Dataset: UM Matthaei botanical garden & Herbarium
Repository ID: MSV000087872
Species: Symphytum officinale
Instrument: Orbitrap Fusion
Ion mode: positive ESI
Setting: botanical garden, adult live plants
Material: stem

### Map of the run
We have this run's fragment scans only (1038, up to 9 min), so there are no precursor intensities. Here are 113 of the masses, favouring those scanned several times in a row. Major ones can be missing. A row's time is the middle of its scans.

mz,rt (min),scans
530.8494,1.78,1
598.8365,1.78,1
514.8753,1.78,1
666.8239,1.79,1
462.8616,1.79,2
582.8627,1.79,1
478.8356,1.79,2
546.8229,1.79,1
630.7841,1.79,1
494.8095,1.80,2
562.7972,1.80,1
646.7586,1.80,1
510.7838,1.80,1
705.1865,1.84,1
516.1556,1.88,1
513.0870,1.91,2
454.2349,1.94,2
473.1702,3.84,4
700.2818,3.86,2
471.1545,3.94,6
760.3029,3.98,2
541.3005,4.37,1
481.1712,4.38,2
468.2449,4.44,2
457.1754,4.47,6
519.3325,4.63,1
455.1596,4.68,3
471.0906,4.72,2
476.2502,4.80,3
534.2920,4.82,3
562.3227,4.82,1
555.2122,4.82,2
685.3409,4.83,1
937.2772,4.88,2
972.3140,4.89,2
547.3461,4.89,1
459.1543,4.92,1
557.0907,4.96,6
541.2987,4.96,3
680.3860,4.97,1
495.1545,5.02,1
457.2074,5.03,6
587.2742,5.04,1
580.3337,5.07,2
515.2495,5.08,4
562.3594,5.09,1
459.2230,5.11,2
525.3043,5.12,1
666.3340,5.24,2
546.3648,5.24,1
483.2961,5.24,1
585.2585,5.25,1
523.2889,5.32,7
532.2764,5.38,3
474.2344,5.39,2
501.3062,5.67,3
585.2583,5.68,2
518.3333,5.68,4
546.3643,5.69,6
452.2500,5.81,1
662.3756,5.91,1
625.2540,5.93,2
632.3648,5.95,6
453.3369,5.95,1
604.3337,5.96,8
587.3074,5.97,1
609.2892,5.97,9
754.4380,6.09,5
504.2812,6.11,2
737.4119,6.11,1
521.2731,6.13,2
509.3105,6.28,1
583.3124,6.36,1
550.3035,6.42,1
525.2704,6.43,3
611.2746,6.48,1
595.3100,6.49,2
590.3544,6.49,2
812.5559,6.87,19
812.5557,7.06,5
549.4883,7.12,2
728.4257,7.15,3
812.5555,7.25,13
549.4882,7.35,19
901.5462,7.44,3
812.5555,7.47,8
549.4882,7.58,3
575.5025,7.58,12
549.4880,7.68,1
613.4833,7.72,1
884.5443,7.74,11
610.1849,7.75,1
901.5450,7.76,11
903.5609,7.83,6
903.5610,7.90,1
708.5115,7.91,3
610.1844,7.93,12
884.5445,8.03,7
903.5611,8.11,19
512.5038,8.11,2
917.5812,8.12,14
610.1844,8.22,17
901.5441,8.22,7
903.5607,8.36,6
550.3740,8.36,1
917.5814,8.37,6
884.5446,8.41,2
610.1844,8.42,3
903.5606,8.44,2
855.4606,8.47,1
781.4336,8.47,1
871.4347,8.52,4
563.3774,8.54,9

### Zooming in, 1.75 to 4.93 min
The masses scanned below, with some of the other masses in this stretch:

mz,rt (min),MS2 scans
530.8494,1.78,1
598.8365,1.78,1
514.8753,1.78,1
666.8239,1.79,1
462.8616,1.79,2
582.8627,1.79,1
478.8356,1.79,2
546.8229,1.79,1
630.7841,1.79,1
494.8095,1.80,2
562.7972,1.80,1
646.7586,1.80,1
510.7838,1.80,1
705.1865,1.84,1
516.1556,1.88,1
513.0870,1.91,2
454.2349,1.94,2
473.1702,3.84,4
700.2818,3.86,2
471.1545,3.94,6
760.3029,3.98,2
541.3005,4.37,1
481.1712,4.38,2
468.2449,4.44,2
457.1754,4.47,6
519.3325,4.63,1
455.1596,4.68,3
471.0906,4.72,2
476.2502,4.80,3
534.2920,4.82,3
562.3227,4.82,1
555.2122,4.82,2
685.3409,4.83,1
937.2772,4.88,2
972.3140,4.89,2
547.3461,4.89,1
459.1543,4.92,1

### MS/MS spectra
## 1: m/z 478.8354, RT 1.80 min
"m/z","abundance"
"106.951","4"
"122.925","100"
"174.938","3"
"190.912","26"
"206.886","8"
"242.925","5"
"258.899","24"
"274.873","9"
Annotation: Reads as inorganic or metal-containing ion. Confidence 0.80.

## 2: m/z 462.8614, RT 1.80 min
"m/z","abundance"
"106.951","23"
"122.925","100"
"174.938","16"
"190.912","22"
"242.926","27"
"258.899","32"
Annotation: Reads as inorganic or metal-containing ion. Confidence 0.80.

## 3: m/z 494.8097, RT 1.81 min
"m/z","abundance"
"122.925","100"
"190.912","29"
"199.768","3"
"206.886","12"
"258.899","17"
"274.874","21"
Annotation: Reads as inorganic or metal-containing ion. Confidence 0.80.

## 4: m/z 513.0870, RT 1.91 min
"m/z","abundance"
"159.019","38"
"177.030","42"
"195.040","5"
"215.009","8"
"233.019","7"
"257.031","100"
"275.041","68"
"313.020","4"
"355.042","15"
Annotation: Likely formula C21H20O15 ([M+H]+, ion C21H21O15+). This scan alone may not settle the call. Confidence 0.76.
Peaks:
313.020 C12H9O10+
275.041 C10H11O9+
257.031 C10H9O8+

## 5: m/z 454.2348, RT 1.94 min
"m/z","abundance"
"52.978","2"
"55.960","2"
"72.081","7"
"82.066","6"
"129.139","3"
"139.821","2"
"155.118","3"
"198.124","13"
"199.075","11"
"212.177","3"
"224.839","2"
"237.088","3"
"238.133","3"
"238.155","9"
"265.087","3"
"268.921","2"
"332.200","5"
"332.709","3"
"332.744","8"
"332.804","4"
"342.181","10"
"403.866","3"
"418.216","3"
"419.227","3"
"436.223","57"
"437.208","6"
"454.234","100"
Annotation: Likely formula C25H31N3O5 ([M+H]+, ion C25H32N3O5+). Confidence 0.73.
Peaks:
454.234 C25H32N3O5+ (precursor)
437.208 C25H29N2O5+ (NH3 lost)
436.223 C25H30N3O4+ (H2O lost)
342.181 C19H24N3O3+ (C6H8O2 lost)
332.200 C23H26NO+ (C2H6N2O4 lost)
265.087 C17H13O3+ (C8H19N3O2 lost)
238.155 C12H20N3O2+
237.088 C11H13N2O4+
199.075 C13H11O2+
198.124 C9H16N3O2+
155.118 C8H15N2O+
129.139 C7H17N2+
82.066 C5H8N+
72.081 C4H10N+

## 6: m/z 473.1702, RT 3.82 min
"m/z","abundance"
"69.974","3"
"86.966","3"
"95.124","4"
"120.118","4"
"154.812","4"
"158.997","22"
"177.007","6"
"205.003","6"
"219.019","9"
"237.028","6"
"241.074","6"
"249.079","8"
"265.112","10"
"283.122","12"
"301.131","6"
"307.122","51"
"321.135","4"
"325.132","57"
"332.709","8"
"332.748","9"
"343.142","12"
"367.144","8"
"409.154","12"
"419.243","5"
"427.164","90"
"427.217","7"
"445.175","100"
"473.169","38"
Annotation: Reads as metal adduct ion. Confidence 0.50.

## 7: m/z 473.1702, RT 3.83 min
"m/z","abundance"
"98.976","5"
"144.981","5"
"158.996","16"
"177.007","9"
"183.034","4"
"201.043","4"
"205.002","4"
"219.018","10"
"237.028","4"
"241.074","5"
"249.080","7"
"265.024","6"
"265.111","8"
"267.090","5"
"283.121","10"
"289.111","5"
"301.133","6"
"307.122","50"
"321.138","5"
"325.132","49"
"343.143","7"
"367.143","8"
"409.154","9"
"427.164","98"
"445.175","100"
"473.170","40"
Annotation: Reads as metal adduct ion. Confidence 0.50.

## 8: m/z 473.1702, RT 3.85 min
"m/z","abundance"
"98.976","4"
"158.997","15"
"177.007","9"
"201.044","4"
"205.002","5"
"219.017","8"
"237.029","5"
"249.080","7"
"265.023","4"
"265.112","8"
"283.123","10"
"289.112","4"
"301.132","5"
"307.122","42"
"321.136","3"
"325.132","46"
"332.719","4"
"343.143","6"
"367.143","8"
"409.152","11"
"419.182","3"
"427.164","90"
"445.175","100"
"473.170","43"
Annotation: Reads as metal adduct ion. Confidence 0.50.

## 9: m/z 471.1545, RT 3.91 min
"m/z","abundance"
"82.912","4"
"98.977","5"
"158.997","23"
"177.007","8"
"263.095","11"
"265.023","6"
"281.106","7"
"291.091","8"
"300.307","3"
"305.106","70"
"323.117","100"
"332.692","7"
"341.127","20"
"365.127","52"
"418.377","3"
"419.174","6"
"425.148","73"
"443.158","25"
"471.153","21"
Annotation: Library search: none. Tentative formulas, best first: C18H33O10P2+, score 0.41. Neutral losses: CH2O2 to 425.148.

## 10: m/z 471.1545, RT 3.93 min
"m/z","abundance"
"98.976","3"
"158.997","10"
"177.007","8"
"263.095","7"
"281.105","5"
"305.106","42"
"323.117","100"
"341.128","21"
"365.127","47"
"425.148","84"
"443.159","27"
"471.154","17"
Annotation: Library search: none. Tentative formulas, best first: C19H27N4O8S+, score 0.14. Neutral losses: CO to 443.159, CH2O2 to 425.148.

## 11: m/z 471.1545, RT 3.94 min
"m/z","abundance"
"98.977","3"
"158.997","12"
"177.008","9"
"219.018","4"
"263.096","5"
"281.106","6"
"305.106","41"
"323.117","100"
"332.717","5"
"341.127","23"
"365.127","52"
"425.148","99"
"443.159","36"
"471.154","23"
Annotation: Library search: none. Tentative formulas, best first: C18H33O10P2+, score 0.37; C23H29NaO7P+, score 0.27; C19H27N4O8S+, score 0.09. Neutral losses: CO to 443.159, CH2O2 to 425.148.

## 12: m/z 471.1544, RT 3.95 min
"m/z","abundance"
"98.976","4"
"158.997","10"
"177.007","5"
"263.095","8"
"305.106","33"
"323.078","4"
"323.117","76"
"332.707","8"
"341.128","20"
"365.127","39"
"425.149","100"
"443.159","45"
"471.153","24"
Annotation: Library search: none. Tentative formulas, best first: C19H27N4O8S+, score 0.17. Neutral losses: CO to 443.159, CH2O2 to 425.149.

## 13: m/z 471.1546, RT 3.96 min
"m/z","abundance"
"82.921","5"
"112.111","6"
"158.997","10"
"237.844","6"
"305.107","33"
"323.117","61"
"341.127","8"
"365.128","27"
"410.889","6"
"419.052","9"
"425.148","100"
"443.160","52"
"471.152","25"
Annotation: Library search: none. Tentative formulas, best first: C27H23N2O6+, score 0.51; C18H33O10P2+, score 0.23; C23H29NaO7P+, score 0.17. Top candidate: [M+H]+ of C27H22N2O6. If C27H23N2O6+: fragments: 443.160 C26H23N2O5+, 425.148 C26H21N2O4+, 365.128 C24H17N2O2+, 341.127 C22H17N2O2+, 323.117 C22H15N2O+, 305.107 C22H13N2+. Neutral losses: CO to 443.160, CH2O2 to 425.148.

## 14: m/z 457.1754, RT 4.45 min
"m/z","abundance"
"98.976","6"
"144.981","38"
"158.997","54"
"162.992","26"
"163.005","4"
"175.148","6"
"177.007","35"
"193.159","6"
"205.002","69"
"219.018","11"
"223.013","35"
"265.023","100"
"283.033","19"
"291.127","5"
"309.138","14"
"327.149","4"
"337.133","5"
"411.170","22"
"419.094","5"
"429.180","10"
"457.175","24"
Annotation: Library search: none. Tentative formulas, best first: C18H35O9P2+, score 0.22; C19H29N4O7S+, score 0.22. Neutral losses: CH2O2 to 411.170.

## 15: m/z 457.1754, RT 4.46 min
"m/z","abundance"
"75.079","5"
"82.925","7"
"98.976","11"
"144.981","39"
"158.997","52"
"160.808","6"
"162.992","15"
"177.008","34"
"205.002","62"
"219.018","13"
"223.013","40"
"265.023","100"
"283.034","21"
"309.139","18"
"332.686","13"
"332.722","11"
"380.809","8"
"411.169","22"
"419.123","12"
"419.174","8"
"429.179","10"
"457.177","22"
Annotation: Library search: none. Tentative formulas, best first: C19H29N4O7S+, score 0.17. Neutral losses: CH2O2 to 411.169.

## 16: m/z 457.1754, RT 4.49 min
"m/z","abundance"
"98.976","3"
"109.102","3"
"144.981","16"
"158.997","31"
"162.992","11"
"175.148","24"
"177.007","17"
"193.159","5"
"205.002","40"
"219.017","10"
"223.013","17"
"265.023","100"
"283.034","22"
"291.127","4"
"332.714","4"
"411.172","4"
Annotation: Ion formula probably C27H25N2O5+. This ion alone may not settle the call.

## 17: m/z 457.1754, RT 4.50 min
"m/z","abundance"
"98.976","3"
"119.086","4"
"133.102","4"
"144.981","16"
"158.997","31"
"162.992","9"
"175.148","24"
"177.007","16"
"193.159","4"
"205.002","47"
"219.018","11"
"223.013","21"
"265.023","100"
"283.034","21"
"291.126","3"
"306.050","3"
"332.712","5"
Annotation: Ion formula probably C27H25N2O5+. This ion alone may not settle the call.

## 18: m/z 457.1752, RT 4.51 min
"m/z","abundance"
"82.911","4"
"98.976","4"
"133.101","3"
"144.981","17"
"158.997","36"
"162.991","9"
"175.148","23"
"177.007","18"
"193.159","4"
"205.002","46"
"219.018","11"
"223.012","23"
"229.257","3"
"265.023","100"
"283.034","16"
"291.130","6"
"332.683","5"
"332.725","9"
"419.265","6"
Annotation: Ion formula probably C27H25N2O5+. This ion alone may not settle the call.

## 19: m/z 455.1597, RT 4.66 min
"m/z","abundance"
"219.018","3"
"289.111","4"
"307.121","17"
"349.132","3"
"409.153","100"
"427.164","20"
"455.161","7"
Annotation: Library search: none. Tentative formulas, best first: C18H33O9P2+, score 0.57; C19H27N4O7S+, score 0.41. Top candidate: [M+H]+ of C18H32O9P2. If C18H33O9P2+: fragments: 427.164 C17H33O8P2+, 409.153 C17H31O7P2+, 307.121 C13H25O4P2+, 289.111 C13H23O3P2+. Neutral losses: CO to 427.164, CH2O2 to 409.153.

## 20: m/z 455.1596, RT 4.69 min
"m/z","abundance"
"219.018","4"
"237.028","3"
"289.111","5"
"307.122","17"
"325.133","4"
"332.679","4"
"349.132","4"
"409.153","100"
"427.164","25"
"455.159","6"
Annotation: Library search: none. Tentative formulas, best first: C18H33O9P2+, score 0.71; C19H27N4O7S+, score 0.24. Top candidate: [M+H]+ of C18H32O9P2. If C18H33O9P2+: fragments: 427.164 C17H33O8P2+, 409.153 C17H31O7P2+, 307.122 C13H25O4P2+, 289.111 C13H23O3P2+. Neutral losses: CO to 427.164, CH2O2 to 409.153.

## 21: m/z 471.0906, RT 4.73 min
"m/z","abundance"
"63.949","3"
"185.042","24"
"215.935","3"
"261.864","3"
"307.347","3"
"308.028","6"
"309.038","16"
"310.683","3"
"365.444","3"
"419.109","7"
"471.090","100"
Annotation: Likely formula C21H20O11 ([M+Na]+, ion C21H20NaO11+). This scan alone may not settle the call. Confidence 0.92.
Peaks:
471.090 C21H20NaO11+ (precursor)
309.038 C15H10NaO6+ (C6H10O5 lost)
308.028 C15H9NaO6+•
185.042 C6H10NaO5+
Candidates for C21H20O11 [M+Na]+, with the chance of each:
Kaempferol-3-O-glucoside, O=c1c(OC2OC(CO)C(O)C(O)C2O)c(-c2ccc(O)cc2)oc2cc(O)cc(O)c12 (0.10)
quercitrin, CC1OC(Oc2c(-c3ccc(O)c(O)c3)oc3cc(O)cc(O)c3c2=O)C(O)C(O)C1O (0.03)
none of these (0.87)

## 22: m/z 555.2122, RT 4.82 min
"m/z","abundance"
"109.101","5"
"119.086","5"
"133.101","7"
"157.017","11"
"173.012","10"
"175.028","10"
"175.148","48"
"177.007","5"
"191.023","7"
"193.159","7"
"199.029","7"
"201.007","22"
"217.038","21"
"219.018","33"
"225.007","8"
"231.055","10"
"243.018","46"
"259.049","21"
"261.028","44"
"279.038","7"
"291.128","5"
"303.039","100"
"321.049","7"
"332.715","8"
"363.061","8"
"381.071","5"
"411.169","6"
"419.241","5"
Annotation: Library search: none. Formula: undetermined. By mass alone: 133.101 C10H13+, 119.086 C9H11+, 109.101 C8H13+.

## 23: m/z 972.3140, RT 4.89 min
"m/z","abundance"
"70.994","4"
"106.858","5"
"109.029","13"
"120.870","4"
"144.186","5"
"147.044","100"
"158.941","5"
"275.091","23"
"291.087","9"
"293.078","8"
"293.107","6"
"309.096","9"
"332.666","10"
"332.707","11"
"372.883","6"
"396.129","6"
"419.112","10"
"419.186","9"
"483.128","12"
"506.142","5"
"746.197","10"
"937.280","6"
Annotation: Ion formula probably C46H54NO22+. Confidence 0.51.
Peaks:
937.280 C46H49O21+ (H2O + NH3 lost)
746.197 C34H36NO18+
483.128 C25H23O10+
419.186 C26H27O5+
419.112 C24H19O7+
396.129 C18H22NO9+
309.096 C15H17O7+
291.087 C15H15O6+
275.091 C15H15O5+
147.044 C9H7O2+
109.029 C6H5O2+

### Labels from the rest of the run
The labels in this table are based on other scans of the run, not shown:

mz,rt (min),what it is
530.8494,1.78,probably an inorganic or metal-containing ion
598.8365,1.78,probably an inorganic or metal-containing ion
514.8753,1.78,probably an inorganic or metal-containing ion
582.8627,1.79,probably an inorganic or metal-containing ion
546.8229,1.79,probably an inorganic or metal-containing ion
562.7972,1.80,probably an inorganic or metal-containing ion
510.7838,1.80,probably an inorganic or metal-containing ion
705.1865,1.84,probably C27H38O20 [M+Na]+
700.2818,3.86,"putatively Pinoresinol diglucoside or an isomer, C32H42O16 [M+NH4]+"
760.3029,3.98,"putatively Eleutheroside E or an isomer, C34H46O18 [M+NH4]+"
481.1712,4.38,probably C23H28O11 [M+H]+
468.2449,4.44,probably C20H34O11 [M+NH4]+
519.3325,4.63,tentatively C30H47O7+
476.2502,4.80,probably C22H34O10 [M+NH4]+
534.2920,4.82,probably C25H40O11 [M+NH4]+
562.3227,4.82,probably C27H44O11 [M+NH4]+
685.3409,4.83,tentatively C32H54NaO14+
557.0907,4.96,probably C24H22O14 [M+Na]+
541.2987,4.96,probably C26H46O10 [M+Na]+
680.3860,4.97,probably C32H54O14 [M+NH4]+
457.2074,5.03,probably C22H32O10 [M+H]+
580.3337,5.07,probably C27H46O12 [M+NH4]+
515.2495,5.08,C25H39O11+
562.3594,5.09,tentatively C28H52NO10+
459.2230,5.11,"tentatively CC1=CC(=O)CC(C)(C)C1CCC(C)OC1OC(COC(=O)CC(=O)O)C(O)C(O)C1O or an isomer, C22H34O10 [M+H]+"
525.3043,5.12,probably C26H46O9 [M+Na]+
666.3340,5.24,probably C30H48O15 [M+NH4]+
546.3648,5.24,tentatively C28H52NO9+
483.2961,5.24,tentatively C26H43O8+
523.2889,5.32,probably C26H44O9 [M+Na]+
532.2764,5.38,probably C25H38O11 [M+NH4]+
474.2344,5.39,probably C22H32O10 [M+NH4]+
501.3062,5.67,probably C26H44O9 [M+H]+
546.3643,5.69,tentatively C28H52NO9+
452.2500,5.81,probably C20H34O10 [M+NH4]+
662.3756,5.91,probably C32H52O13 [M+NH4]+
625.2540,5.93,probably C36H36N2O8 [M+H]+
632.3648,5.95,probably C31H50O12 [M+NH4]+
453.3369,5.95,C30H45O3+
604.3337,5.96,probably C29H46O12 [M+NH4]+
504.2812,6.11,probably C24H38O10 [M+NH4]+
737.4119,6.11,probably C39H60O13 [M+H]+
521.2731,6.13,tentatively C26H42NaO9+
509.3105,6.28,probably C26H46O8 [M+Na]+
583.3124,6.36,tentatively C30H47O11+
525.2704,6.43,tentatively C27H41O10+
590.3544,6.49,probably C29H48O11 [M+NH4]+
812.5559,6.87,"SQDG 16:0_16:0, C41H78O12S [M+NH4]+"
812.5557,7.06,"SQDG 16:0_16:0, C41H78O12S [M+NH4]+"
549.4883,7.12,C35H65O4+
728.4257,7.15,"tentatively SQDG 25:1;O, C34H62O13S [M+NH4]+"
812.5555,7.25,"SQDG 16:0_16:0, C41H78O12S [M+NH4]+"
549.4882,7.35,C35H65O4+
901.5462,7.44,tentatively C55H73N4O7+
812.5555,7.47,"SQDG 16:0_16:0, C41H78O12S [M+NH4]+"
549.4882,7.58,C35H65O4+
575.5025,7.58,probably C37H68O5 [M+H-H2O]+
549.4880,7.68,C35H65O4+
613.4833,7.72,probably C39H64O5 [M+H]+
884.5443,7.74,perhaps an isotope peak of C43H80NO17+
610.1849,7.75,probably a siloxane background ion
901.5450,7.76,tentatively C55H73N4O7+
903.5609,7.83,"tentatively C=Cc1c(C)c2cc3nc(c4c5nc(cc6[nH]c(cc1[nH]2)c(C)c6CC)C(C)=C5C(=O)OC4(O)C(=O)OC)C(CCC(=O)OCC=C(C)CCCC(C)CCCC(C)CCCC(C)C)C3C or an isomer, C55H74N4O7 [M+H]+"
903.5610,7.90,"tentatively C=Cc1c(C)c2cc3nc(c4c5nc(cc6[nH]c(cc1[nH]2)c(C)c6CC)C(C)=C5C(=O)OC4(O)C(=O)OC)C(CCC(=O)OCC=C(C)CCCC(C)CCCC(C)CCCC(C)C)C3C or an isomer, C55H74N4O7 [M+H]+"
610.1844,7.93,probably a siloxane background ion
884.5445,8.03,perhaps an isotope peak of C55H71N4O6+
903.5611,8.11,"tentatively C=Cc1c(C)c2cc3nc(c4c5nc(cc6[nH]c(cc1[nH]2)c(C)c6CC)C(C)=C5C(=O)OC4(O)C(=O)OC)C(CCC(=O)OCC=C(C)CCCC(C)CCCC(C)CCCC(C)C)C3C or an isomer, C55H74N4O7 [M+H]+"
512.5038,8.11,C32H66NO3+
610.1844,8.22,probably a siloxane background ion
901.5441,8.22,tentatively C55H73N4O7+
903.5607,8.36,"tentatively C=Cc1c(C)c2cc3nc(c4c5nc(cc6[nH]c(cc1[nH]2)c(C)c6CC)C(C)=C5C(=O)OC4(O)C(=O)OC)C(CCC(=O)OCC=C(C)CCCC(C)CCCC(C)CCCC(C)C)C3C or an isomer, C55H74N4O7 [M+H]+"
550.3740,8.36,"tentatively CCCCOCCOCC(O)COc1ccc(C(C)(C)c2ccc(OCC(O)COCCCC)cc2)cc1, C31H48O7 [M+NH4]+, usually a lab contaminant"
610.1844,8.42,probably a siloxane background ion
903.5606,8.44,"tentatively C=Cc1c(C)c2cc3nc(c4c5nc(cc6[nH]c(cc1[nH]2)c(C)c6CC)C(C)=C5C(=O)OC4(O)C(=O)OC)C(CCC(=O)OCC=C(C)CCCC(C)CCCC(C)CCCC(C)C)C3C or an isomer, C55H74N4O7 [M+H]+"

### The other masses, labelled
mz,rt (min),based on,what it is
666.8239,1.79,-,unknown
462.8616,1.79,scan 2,probably an inorganic or metal-containing ion
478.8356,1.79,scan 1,probably an inorganic or metal-containing ion
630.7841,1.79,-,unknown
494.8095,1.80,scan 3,probably an inorganic or metal-containing ion
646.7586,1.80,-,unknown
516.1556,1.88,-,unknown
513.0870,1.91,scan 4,probably C21H20O15 [M+H]+
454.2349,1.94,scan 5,probably C25H31N3O5 [M+H]+
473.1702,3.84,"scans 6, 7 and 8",probably a metal adduct ion
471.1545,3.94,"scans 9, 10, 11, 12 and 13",unknown
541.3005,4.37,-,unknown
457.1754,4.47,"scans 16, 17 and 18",tentatively C27H25N2O5+
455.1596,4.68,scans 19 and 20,unknown
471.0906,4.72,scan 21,probably C21H20O11 [M+Na]+
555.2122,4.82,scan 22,unknown
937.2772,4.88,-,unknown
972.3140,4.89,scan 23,tentatively C46H54NO22+
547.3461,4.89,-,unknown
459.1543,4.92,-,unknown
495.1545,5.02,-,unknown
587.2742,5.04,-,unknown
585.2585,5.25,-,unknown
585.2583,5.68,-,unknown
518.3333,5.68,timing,probably [M+NH4]+ of the molecule that gives 501.3062 (C26H44O9)
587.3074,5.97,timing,probably [M+H]+ of the molecule that gives 604.3337 (C29H46O12)
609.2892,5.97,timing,probably [M+Na]+ of the molecule that gives 604.3337 (C29H46O12)
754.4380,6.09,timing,probably [M+NH4]+ of the molecule that gives 737.4119 (C39H60O13)
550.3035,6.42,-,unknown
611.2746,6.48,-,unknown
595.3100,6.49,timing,probably [M+Na]+ of the molecule that gives 590.3544 (C29H48O11)
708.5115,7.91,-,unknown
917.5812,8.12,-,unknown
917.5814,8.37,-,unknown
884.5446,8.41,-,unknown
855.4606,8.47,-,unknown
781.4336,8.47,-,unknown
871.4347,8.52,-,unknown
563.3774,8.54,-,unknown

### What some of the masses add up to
- At 5.67 min, 2 masses probably come from one molecule, C26H44O9: 501.3062 [M+H]+ and 518.3333 [M+NH4]+.
- At 5.96 min, 3 masses probably come from one molecule, C29H46O12: 604.3337 [M+NH4]+, 587.3074 [M+H]+ and 609.2892 [M+Na]+.
- At 6.11 min, 2 masses probably come from one molecule, C39H60O13: 737.4119 [M+H]+ and 754.4380 [M+NH4]+.
- At 6.49 min, 2 masses probably come from one molecule, C29H48O11: 590.3544 [M+NH4]+ and 595.3100 [M+Na]+.